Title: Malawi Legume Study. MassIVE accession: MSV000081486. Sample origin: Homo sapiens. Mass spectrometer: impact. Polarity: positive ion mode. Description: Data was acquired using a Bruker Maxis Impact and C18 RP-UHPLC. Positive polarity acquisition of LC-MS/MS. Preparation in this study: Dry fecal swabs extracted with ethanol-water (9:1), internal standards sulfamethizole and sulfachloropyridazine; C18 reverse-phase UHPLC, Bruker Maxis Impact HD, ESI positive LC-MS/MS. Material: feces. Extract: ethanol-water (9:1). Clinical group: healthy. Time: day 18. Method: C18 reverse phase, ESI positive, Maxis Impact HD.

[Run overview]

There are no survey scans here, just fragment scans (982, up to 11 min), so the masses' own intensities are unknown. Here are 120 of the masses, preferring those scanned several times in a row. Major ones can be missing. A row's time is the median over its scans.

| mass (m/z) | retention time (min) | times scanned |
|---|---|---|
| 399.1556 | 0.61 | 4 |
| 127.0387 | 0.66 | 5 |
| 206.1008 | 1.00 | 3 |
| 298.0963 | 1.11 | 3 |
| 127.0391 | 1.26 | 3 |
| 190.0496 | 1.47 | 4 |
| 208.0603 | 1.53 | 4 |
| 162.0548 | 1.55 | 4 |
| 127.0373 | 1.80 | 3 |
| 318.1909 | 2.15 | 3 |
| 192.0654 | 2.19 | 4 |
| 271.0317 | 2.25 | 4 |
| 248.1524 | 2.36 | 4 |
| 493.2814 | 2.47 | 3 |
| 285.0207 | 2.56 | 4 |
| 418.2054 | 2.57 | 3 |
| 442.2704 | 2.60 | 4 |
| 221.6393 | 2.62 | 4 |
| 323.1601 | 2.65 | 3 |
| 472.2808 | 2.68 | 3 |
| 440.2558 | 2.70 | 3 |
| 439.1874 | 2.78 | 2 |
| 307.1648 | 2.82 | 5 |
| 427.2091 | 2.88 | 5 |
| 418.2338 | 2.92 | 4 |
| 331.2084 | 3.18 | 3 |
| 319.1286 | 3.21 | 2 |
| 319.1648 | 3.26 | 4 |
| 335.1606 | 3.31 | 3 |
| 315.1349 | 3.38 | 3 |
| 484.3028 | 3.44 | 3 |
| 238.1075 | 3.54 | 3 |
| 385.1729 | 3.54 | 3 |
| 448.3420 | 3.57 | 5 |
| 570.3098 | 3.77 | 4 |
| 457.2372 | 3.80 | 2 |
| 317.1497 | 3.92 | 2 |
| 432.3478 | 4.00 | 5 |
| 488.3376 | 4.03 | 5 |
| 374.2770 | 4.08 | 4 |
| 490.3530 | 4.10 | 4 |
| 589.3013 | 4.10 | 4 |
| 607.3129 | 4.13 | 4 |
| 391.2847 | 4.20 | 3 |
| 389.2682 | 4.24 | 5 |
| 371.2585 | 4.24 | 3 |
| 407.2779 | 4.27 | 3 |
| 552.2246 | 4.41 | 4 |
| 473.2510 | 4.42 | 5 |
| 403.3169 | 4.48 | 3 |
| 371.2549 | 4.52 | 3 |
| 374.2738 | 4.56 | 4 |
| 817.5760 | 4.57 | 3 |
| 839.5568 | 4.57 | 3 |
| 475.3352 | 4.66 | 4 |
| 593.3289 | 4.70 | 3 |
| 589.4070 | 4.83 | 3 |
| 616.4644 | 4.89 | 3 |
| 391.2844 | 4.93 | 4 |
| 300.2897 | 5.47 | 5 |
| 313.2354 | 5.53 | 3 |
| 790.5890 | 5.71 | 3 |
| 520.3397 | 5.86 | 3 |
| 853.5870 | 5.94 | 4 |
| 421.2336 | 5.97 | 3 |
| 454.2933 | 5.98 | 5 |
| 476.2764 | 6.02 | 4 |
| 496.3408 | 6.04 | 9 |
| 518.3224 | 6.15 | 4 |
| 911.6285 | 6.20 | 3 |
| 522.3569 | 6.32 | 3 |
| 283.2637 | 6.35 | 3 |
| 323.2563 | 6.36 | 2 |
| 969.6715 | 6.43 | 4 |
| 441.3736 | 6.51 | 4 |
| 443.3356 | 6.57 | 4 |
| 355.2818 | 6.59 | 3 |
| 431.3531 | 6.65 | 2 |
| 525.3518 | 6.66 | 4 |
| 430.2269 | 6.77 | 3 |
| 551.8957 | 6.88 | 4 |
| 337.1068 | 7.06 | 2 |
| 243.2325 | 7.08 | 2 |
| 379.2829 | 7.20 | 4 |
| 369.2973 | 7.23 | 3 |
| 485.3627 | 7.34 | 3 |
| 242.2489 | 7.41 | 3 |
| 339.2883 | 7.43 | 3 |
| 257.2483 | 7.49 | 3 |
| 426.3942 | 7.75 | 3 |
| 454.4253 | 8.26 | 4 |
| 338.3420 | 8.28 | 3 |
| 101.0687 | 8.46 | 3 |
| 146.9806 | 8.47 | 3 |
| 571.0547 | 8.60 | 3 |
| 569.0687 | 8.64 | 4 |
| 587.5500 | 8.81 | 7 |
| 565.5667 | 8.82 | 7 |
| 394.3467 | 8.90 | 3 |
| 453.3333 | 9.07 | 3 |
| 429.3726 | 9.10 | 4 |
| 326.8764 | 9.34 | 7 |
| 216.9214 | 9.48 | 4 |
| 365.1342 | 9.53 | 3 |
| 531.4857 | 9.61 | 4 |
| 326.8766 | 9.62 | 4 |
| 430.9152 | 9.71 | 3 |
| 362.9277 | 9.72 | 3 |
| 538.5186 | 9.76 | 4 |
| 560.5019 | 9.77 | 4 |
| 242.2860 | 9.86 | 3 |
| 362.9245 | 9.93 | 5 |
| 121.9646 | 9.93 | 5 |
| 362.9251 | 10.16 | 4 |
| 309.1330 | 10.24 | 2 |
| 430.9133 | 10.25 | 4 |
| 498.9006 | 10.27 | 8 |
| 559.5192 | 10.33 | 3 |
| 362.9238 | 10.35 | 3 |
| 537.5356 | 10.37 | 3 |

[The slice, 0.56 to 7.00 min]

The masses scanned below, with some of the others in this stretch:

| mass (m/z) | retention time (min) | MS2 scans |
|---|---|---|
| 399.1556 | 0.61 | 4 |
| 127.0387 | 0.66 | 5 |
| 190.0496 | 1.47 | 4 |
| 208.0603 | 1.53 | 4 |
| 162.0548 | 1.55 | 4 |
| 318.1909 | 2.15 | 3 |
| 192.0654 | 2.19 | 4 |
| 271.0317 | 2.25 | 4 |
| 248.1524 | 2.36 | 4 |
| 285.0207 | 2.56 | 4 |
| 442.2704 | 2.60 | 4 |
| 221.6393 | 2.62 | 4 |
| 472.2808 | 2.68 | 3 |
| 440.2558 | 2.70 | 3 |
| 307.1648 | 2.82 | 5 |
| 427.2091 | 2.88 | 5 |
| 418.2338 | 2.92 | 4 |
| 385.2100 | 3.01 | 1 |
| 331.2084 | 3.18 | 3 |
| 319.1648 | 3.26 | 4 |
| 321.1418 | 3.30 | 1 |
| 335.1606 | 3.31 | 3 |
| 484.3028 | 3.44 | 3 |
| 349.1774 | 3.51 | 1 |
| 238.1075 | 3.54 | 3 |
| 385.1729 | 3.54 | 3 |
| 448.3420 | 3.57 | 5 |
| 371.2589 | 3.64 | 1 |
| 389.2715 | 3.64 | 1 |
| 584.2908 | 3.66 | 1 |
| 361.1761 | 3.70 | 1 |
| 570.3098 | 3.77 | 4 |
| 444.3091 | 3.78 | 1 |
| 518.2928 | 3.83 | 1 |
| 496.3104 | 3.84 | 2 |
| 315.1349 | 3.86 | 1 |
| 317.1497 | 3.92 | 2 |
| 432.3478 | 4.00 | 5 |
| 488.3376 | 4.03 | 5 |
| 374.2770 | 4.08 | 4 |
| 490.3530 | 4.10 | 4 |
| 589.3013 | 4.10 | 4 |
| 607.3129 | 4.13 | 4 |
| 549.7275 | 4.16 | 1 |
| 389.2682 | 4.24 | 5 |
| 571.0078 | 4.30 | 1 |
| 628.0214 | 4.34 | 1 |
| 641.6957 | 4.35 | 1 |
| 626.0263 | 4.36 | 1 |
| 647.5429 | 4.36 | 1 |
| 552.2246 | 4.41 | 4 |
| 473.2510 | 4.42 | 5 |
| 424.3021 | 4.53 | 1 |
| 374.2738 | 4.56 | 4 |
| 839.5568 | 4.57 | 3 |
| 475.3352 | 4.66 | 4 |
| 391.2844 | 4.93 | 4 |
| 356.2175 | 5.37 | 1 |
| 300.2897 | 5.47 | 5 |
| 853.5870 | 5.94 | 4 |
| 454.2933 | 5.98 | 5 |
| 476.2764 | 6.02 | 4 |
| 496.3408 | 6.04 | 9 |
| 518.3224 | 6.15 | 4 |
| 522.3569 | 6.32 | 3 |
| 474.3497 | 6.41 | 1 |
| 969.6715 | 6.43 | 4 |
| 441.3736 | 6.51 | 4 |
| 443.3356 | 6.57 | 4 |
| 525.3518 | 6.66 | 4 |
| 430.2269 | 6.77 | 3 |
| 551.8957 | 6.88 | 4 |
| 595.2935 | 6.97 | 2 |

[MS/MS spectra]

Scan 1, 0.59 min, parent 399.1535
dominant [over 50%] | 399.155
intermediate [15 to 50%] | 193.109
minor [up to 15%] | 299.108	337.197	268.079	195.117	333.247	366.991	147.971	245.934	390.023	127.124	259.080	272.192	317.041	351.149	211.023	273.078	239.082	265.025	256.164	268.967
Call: Precursor loses CH4S to 351.149. Low-mass fragments fit 127.124 C7H15N2+.

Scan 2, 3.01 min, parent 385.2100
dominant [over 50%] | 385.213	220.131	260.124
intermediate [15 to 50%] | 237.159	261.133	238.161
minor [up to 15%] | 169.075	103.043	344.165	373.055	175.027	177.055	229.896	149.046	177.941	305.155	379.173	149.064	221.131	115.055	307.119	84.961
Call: Best ion formula, uncertain: C22H29N2O4+. This scan alone may not settle the call.

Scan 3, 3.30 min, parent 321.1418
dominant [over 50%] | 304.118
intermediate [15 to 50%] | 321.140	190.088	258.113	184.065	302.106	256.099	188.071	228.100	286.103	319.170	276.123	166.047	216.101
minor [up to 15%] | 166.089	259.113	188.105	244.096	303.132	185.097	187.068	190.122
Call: Precursor loses H2O to 303.132.

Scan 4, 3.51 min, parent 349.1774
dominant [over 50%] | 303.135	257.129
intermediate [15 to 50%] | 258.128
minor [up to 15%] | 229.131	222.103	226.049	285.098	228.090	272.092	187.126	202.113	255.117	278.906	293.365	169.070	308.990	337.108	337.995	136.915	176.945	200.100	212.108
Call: Best ion formula, uncertain: C18H25N2O5+. This scan alone may not settle the call.
Peaks:
m/z 303.135 C16H19N2O4+ (C2H6O lost)
m/z 272.092 C15H14NO4+
m/z 257.129 C15H17N2O2+ (C3H8O3 lost)
m/z 212.108 C14H14NO+ (C4H11NO4 lost)

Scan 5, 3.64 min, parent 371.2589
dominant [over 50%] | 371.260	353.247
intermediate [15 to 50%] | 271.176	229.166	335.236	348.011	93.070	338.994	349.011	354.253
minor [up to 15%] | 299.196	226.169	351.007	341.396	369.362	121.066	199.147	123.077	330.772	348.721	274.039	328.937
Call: Composition C24H35O3+; not identified further. Much of the strong signal is not assigned to this ion.

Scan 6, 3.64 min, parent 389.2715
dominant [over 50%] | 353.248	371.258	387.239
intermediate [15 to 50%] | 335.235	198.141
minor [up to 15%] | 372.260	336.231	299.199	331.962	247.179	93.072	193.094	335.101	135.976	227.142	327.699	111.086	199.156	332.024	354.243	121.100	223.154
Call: Composition C24H37O4+; not identified further. This scan alone may not settle the call.
Peaks:
m/z 371.258 C24H35O3+ (H2O lost)
m/z 353.248 C24H33O2+ (2 H2O lost)
m/z 335.235 C24H31O+ (3 H2O lost)
m/z 299.199 C20H27O2+ (C4H10O2 lost)
m/z 227.142 C16H19O+ (C8H18O3 lost)
m/z 121.100 C9H13+

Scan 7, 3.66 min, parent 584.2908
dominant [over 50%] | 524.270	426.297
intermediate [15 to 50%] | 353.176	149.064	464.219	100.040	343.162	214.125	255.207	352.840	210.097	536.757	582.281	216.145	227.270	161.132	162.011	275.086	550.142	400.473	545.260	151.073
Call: Precursor loses C2H4O2 to 524.270. Low-mass fragments fit 100.040 C4H6NO2+.

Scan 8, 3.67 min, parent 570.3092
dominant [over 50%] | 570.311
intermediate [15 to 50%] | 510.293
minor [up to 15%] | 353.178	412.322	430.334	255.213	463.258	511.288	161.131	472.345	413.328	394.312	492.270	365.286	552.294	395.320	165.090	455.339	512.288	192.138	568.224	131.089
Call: Likely formula C29H47NO8S ([M+H]+, ion C29H48NO8S+). Class: Steroids and steroid derivatives.
Peaks:
m/z 570.311 C29H48NO8S+ (precursor)
m/z 472.345 C29H46NO4+ (H2O4S lost)
m/z 455.339 C26H47O6+ (C3HNO2S lost)
m/z 353.178 C19H29O4S+
m/z 192.138 C12H18NO+
m/z 165.090 C10H13O2+
m/z 131.089 C7H15S+

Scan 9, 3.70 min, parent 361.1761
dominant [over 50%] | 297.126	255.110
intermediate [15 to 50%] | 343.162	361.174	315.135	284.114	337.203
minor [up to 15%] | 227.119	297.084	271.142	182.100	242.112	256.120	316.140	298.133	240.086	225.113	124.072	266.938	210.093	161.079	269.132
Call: Likely formula C19H24N2O5 ([M+H]+, ion C19H25N2O5+).
Peaks:
m/z 361.174 C19H25N2O5+ (precursor)
m/z 315.135 C17H19N2O4+ (C2H6O lost)
m/z 297.126 C17H17N2O3+
m/z 240.086 C11H14NO5+ (C8H11N lost)
m/z 227.119 C14H15N2O+ (C5H10O4 lost)
m/z 225.113 C12H17O4+ (C7H8N2O lost)
Chance of each structure for C19H24N2O5 [M+H]+:
CCOC(=O)C(=NO)C1=NC2(CCCC2)Cc2cc(OC)c(OC)cc21 (38%)
CCOC(=O)c1cnc2c(OC)cccc2c1NCCCCCC(=O)O (9%)
CCOC(=O)C1=C(COCCN)NC(C)=C(C(=O)O)C1c1ccccc1 (in silico) (3%)
something else (50%)

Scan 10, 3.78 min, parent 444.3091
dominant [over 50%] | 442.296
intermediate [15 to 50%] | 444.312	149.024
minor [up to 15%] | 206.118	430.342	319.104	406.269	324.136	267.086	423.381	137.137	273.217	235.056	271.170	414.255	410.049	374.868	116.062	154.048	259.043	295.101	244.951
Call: Candidate ion formulas, none certain: C27H42NO4+ 0.42.

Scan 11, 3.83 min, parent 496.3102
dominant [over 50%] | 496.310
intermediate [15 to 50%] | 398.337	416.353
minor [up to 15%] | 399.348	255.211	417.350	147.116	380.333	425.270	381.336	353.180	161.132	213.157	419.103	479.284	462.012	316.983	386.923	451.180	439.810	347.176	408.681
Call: Best ion formula, uncertain: C27H46NO5S+.
Peaks:
m/z 496.310 C27H46NO5S+ (precursor)
m/z 479.284 C27H43O5S+ (NH3 lost)
m/z 425.270 C24H41O4S+ (C3H5NO lost)
m/z 416.353 C27H46NO2+ (SO3 lost)
m/z 381.336 C24H45O3+ (C3HNO2S lost)
m/z 380.333 C24H46NS+ (C3O5 lost)
m/z 353.180 C19H29O4S+ (C8H17NO lost)
m/z 255.211 C19H27+
m/z 161.132 C12H17+
m/z 147.116 C11H15+
Chance of each structure for C27H45NO5S [M+H]+:
CC(C)CCCC(C)C1CCC2C3CC(=NO)C4=CC(OS(=O)(=O)O)CCC4(C)C3CCC12C (10%)
something else (90%)

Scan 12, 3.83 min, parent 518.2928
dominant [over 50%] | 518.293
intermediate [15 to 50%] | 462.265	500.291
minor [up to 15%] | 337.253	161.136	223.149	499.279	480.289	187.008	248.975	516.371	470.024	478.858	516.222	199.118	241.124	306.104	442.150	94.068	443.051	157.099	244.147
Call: Best ion formula, uncertain: C27H45NNaO5S+. This ion alone may not settle the call.
Peaks:
m/z 518.293 C27H45NNaO5S+ (precursor)
m/z 161.136 C9H21S+

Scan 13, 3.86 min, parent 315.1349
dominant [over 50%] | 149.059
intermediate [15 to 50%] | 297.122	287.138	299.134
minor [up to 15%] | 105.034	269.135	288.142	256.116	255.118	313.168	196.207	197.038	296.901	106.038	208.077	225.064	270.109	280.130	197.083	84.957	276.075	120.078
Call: Likely formula C17H18N2O4 ([M+H]+, ion C17H19N2O4+).
Peaks:
m/z 297.122 C17H17N2O3+ (H2O lost)
m/z 287.138 C16H19N2O3+ (CO lost)
m/z 208.077 C14H10NO+ (C3H9NO3 lost)
m/z 149.059 C9H9O2+ (C8H10N2O2 lost)
m/z 105.034 C7H5O+

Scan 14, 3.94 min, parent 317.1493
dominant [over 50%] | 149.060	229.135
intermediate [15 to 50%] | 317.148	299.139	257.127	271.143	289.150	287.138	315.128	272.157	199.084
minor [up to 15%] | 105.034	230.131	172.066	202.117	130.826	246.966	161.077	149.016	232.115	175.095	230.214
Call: Likely formula C17H20N2O4 ([M+H]+, ion C17H21N2O4+).
Peaks:
m/z 317.148 C17H21N2O4+ (precursor)
m/z 299.139 C17H19N2O3+ (H2O lost)
m/z 287.138 C16H19N2O3+ (CH2O lost)
m/z 271.143 C16H19N2O2+ (CH2O2 lost)
m/z 257.127 C15H17N2O2+ (C2H4O2 lost)
m/z 229.135 C14H17N2O+ (C3H4O3 lost)
m/z 175.095 C8H15O4+ (C9H6N2 lost)
m/z 149.060 C9H9O2+ (C8H12N2O2 lost)
m/z 105.034 C7H5O+

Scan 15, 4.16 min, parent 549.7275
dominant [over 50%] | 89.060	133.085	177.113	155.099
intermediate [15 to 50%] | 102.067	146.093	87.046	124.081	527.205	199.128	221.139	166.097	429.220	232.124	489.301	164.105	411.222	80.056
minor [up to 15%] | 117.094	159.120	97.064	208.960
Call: Low-mass fragments fit 89.060 C4H9O2+.

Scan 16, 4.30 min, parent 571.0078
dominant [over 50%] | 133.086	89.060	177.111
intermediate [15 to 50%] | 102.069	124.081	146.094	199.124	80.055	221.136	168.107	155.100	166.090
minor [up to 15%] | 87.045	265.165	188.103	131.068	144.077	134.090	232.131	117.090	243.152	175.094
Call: Low-mass fragments fit 89.060 C4H9O2+, 87.045 C4H7O2+.

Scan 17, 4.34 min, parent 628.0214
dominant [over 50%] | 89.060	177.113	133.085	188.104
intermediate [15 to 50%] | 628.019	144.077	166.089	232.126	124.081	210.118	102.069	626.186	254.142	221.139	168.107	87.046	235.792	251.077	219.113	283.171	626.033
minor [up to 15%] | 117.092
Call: Low-mass fragments fit 117.092 C6H13O2+, 89.060 C4H9O2+.

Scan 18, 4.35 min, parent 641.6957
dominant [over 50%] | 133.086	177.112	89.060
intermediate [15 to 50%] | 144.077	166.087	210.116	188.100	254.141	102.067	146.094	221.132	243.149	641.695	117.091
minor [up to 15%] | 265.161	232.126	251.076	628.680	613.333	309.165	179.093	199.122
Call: Low-mass fragments fit 89.060 C4H9O2+.

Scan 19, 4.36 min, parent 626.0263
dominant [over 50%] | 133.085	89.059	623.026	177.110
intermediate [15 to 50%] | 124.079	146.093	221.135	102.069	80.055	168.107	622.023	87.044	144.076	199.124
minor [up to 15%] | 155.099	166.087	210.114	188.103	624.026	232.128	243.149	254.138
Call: Low-mass fragments fit 89.059 C4H9O2+, 87.044 C4H7O2+.

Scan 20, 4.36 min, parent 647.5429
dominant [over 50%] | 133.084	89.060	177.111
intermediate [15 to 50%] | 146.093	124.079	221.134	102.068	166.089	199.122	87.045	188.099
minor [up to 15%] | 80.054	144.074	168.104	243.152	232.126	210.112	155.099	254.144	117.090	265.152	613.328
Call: Low-mass fragments fit 89.060 C4H9O2+, 87.045 C4H7O2+.

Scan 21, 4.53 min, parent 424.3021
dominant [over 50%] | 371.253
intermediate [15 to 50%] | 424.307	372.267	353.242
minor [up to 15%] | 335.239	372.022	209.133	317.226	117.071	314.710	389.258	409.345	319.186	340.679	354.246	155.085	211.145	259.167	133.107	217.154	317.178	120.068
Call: Low-mass fragments fit 155.085 C12H11+, 117.071 C9H9+. Candidate ion formulas, none certain: C21H47NO3PS+ 0.09.

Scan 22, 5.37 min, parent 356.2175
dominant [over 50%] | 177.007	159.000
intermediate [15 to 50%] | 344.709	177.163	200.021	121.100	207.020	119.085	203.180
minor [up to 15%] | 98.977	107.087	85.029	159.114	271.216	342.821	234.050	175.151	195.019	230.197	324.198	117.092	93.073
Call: Low-mass fragments fit 117.092 C6H13O2+, 85.029 C4H5O2+.

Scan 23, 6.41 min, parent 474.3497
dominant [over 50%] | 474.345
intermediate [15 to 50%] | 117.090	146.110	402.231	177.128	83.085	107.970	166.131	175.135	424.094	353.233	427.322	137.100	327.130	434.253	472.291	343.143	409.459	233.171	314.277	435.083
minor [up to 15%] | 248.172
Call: Low-mass fragments fit 83.085 C6H11+.

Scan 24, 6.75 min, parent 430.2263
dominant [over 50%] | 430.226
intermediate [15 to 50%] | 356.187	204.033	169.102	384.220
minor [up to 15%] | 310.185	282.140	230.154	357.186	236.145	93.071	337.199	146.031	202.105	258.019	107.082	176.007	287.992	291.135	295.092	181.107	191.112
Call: Precursor loses CH2O2 to 384.220. Low-mass fragments fit 169.102 C13H13+, 93.071 C7H9+.

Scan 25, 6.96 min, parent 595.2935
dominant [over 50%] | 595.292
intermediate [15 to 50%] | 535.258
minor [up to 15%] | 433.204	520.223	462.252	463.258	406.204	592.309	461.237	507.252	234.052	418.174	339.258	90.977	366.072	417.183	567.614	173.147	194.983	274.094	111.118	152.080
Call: Low-mass fragments fit 111.118 C8H15+.

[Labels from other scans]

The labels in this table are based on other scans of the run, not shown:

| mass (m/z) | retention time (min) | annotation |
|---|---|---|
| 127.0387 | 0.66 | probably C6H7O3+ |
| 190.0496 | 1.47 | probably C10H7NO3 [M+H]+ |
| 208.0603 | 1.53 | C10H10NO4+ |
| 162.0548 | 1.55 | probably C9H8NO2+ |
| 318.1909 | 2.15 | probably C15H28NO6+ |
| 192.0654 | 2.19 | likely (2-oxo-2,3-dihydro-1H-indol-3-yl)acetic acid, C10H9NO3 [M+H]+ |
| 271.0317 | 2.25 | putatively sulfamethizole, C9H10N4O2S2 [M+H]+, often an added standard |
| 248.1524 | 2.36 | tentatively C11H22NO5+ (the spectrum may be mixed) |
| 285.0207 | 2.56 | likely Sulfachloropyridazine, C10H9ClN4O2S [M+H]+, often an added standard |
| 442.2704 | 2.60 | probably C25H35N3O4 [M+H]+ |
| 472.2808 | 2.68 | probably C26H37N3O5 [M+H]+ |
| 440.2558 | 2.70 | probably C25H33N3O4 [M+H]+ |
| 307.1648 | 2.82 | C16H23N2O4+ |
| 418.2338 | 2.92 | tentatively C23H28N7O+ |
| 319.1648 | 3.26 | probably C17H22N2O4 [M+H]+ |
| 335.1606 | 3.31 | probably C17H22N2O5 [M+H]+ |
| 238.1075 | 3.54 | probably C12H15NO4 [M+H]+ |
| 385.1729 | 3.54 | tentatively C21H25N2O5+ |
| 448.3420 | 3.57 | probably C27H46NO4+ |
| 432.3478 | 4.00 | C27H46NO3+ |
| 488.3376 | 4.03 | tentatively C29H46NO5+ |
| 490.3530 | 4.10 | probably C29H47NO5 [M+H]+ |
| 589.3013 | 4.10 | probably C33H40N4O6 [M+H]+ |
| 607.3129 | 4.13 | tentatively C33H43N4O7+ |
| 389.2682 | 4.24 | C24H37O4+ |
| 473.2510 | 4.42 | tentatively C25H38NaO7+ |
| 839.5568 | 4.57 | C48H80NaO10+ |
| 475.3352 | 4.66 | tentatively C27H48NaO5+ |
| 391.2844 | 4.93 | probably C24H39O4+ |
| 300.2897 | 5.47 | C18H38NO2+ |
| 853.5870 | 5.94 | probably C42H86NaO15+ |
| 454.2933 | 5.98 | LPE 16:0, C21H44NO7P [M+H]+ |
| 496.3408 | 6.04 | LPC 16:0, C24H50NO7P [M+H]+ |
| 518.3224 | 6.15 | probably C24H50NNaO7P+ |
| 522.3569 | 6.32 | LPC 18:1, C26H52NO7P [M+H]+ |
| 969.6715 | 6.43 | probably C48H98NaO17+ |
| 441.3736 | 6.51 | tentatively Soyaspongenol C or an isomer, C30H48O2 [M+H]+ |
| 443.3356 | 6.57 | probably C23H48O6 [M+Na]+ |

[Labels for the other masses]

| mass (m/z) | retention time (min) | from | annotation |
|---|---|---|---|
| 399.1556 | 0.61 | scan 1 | unknown |
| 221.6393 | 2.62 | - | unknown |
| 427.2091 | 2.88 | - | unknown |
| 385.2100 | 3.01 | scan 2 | tentatively C22H29N2O4+ |
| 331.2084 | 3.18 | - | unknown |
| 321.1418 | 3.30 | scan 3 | unknown |
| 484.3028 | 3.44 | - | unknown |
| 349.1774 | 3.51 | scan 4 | tentatively C18H25N2O5+ |
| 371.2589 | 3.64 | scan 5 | probably C24H35O3+ (the spectrum may be mixed) |
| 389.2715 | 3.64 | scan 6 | probably C24H37O4+ |
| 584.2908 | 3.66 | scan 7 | unknown |
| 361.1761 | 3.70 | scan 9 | probably C19H24N2O5 [M+H]+ |
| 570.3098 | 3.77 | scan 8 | probably C29H47NO8S [M+H]+ |
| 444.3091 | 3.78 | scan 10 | unknown |
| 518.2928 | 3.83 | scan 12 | tentatively C27H45NNaO5S+ |
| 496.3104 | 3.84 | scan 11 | tentatively C27H46NO5S+ |
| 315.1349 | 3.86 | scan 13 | probably C17H18N2O4 [M+H]+ |
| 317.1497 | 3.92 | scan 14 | probably C17H20N2O4 [M+H]+ |
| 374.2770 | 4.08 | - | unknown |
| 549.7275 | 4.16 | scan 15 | unknown |
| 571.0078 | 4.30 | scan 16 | unknown |
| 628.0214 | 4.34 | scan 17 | unknown |
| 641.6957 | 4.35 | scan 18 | unknown |
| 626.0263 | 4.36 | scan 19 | unknown |
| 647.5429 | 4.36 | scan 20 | unknown |
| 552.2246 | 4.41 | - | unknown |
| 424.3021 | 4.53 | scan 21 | unknown |
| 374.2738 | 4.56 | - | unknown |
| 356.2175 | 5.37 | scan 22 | unknown |
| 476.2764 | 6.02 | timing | probably [M+Na]+ of the molecule that gives 454.2933 (LPE 16:0) |
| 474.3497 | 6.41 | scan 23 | unknown |
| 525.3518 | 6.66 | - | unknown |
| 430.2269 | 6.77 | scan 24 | unknown |
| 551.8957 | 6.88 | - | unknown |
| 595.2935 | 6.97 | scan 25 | unknown |

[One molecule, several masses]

- At 5.98 min, 2 masses probably come from one molecule, LPE 16:0 (C21H44NO7P): 454.2933 [M+H]+ and 476.2764 [M+Na]+.